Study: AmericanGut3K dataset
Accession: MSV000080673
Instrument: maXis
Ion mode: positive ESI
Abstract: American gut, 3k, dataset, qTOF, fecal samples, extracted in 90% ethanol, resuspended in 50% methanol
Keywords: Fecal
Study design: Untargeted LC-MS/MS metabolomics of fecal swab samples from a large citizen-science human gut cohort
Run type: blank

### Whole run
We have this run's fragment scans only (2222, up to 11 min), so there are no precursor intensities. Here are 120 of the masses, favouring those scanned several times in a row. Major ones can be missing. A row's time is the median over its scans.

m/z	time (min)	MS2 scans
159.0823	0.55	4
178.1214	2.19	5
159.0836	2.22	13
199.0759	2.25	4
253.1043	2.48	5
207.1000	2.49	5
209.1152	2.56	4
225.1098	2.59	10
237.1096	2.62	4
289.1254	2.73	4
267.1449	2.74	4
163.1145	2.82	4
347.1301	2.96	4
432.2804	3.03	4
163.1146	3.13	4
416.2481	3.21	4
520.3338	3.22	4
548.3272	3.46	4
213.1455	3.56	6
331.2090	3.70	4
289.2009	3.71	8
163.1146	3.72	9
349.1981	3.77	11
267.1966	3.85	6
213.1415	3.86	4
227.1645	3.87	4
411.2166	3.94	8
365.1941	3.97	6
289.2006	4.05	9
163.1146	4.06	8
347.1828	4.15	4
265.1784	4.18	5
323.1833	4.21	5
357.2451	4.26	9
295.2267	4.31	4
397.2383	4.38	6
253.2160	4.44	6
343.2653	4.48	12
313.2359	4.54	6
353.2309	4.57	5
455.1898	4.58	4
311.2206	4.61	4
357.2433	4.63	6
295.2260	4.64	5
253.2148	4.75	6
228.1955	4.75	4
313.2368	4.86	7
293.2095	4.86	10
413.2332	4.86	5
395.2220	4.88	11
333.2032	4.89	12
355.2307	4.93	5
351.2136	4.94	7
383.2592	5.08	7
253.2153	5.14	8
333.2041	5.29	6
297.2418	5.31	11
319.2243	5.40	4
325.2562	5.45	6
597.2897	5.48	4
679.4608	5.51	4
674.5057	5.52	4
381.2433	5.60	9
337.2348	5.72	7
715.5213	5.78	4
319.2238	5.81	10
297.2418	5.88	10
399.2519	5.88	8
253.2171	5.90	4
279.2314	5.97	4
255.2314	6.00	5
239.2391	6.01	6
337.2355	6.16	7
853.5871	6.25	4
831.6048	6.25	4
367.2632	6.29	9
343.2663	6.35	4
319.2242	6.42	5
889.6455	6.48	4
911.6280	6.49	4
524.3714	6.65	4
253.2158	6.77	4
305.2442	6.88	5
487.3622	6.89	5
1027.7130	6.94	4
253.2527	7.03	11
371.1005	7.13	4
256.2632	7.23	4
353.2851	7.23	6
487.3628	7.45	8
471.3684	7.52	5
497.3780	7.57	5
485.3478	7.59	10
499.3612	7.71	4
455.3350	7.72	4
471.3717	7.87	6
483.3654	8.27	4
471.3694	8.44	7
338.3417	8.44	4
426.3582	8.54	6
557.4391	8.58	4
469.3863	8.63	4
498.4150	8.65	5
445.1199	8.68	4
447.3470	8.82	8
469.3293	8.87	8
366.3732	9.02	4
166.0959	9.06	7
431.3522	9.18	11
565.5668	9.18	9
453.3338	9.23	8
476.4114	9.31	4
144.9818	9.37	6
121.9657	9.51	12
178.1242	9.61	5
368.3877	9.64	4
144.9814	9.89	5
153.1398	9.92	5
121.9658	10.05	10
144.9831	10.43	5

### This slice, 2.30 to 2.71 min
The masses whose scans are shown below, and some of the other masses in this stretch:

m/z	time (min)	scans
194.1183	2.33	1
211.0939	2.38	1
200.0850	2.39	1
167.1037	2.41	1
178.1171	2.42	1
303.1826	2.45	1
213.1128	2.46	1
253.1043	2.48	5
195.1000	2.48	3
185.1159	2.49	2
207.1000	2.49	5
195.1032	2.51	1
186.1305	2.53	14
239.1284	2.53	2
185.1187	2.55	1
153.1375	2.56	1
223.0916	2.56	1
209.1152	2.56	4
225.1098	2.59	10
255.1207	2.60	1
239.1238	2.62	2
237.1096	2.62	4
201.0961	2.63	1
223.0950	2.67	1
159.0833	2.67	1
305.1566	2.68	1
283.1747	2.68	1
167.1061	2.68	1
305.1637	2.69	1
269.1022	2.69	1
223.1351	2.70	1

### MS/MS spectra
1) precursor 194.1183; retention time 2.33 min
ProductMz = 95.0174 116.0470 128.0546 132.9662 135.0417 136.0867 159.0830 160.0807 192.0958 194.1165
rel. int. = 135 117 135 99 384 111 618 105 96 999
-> Ion formula probably C11H16NO2+. A better scan would help confirm this.

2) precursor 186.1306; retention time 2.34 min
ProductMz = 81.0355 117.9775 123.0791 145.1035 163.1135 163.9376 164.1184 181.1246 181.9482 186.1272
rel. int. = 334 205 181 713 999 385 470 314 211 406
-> No confident match or formula.

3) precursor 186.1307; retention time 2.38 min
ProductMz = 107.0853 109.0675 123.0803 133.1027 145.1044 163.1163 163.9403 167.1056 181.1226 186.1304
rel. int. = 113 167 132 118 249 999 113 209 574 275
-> Not annotated.

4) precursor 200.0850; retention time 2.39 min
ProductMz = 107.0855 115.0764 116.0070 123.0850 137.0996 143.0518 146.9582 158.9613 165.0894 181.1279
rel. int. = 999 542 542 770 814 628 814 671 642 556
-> By mass alone: 107.0855 C8H11+.

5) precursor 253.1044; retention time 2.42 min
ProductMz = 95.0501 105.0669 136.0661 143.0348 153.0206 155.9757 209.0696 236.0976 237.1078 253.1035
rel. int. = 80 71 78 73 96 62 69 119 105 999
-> Ion formula probably C11H18NaO5+. This ion alone may not settle the call.

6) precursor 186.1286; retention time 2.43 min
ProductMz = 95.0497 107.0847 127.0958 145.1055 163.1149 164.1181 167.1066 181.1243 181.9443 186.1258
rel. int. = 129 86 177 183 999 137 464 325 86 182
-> By mass alone: 107.0847 C8H11+.

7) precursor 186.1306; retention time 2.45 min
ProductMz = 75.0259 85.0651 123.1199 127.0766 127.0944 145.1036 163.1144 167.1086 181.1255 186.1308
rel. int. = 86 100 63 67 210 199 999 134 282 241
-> Not annotated.

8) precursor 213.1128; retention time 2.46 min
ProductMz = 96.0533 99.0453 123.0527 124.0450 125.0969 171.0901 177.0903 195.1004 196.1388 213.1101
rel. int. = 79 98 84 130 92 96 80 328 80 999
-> Ion formula probably C11H17O4+.

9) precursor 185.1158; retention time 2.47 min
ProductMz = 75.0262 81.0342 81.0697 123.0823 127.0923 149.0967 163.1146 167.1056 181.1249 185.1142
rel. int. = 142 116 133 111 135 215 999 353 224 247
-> Ion formula probably C10H17O3+. This spectrum alone may not be enough to confirm it. Some main peaks are unassigned, so the spectrum may be mixed.

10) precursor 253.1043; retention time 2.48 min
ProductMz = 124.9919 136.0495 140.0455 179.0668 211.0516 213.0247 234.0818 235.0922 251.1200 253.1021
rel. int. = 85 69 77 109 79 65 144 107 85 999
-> Precursor loses H2O to 235.0922.

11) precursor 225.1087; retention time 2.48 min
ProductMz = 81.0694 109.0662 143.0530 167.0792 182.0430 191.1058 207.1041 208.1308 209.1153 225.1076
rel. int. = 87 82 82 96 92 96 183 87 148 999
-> By mass alone: 81.0694 C6H9+.

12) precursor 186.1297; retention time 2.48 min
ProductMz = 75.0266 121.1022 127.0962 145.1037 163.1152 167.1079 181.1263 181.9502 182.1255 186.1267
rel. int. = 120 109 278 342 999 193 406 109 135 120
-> No confident match or formula.

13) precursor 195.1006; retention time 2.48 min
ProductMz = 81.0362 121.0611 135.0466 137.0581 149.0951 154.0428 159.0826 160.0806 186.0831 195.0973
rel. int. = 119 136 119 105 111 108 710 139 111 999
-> Precursor loses CH2O2 to 149.0951.

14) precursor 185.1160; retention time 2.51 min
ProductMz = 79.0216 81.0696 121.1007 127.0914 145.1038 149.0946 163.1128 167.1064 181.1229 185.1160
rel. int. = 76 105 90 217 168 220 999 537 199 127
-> Precursor loses 2 H2O to 149.0946. By mass alone: 121.1007 C9H13+, 81.0696 C6H9+.

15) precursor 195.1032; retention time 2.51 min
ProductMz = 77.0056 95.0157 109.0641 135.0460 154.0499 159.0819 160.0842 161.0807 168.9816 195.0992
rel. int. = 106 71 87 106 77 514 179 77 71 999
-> Precursor loses 2 H2O to 159.0819.

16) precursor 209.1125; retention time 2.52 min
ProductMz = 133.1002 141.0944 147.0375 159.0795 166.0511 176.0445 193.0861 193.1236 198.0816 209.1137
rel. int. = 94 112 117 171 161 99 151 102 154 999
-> Unknown.

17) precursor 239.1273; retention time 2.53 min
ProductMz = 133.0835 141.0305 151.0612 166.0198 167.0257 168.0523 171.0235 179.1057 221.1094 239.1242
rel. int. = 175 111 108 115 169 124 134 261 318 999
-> Precursor loses C2H4O2 to 179.1057.

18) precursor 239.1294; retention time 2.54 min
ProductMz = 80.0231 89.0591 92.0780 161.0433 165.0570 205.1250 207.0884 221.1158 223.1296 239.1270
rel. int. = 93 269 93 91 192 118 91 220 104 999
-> Ion formula probably C13H19O4+. A better scan would help confirm this.

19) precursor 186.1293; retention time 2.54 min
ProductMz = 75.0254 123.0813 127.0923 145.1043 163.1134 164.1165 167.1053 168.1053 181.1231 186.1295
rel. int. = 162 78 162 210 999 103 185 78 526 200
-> Unknown.

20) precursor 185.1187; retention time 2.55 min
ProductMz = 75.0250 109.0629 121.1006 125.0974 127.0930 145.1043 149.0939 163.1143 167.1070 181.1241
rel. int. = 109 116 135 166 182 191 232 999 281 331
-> Precursor loses H2O to 167.1070, C2H4O2 to 125.0974. By mass alone: 121.1006 C9H13+.

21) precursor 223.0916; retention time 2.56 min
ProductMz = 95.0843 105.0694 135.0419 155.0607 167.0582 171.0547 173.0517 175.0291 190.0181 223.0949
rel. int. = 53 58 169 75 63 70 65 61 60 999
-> No annotation.

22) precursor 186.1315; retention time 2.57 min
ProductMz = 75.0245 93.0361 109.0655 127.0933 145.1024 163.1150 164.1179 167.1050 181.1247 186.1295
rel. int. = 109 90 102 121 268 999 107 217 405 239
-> Unassigned.

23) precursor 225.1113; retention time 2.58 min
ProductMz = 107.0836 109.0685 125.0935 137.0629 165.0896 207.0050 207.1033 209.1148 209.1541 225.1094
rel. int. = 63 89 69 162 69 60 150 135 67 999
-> Precursor loses C2H4O2 to 165.0896.

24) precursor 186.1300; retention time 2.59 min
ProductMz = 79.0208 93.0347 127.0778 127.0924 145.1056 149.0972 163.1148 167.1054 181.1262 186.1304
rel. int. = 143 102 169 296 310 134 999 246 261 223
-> No annotation.

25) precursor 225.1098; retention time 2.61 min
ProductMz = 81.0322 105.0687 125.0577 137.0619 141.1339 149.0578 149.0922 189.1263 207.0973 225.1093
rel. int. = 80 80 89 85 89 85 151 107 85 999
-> Ion formula probably C10H18NaO4+.

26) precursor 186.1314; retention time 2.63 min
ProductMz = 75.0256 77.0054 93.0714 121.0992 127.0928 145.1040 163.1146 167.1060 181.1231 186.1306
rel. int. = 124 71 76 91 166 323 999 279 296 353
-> No annotation.

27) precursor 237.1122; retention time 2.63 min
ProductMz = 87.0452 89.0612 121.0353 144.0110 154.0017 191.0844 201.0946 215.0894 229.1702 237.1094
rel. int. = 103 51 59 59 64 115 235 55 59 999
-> No confident match or formula.

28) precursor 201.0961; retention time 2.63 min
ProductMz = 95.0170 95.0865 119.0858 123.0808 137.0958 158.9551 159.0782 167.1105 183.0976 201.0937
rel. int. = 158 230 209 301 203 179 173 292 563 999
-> By mass alone: 123.0808 C8H11O+.

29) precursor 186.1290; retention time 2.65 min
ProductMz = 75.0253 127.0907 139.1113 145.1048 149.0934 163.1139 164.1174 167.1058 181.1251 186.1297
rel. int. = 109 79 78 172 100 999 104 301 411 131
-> Unknown.

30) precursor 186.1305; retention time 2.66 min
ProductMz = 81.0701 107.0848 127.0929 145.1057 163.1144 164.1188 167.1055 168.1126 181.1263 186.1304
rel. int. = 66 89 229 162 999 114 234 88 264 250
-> By mass alone: 81.0701 C6H9+.

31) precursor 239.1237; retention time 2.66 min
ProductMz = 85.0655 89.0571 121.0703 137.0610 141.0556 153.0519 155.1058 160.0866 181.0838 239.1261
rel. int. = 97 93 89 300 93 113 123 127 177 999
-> By mass alone: 85.0655 C5H9O+.

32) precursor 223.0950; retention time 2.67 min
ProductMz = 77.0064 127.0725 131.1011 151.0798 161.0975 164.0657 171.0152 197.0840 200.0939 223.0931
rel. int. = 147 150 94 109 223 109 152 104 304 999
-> Unassigned.

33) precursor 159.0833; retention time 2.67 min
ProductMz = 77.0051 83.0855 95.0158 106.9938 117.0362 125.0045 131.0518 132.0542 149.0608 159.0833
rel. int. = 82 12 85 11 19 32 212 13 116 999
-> Ion formula probably C8H15OS+. This spectrum alone may not be enough to confirm it.
Peak assignments: m/z 77.0051 C2H5OS+ | m/z 83.0855 C6H11+ | m/z 117.0362 C5H9OS+ | m/z 131.0518 C6H11OS+ | m/z 159.0833 C8H15OS+ (precursor)

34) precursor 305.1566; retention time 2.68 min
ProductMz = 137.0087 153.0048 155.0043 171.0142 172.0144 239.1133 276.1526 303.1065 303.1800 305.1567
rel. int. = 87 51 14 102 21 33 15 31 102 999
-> Ion formula probably C12H26NaO7+. This ion alone may not settle the call.

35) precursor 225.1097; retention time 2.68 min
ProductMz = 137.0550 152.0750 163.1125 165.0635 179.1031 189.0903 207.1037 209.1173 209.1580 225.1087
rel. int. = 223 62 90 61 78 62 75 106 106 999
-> Ion formula probably C10H18NaO4+. This spectrum alone may not be enough to confirm it.

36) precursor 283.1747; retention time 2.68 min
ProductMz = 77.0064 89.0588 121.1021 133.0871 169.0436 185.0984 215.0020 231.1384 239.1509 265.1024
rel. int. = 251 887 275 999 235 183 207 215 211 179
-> By mass alone: 89.0588 C4H9O2+. Often a marker: 89.0588 (polyethylene glycol unit); isomers are possible.

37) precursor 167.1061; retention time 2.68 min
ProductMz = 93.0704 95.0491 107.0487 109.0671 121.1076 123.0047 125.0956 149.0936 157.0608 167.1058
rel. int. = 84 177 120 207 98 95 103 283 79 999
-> Ion formula probably C10H15O2+.

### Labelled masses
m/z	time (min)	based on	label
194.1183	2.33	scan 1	tentatively C11H16NO2+
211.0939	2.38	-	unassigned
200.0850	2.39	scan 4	unassigned
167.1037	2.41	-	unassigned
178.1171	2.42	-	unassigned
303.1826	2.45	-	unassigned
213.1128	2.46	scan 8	tentatively C11H17O4+
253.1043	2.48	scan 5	tentatively C11H18NaO5+
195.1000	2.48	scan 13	unassigned
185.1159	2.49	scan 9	tentatively C10H17O3+ (the spectrum may be mixed)
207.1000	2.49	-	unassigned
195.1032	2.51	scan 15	unassigned
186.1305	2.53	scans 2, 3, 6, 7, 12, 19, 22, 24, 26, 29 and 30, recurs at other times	unassigned (perhaps background, or a peak's tail)
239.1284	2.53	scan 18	tentatively C13H19O4+
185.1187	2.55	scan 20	unassigned
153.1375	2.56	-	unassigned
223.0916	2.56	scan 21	unassigned
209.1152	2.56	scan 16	unassigned
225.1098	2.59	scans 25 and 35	tentatively C10H18NaO4+
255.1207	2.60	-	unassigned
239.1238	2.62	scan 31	unassigned
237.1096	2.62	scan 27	unassigned
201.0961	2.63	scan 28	unassigned
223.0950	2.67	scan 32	unassigned
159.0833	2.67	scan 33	tentatively C8H15OS+
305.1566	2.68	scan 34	tentatively C12H26NaO7+
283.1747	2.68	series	likely a PEG-type polymer or detergent, in a series with steps of C2H4O
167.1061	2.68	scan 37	tentatively C10H15O2+
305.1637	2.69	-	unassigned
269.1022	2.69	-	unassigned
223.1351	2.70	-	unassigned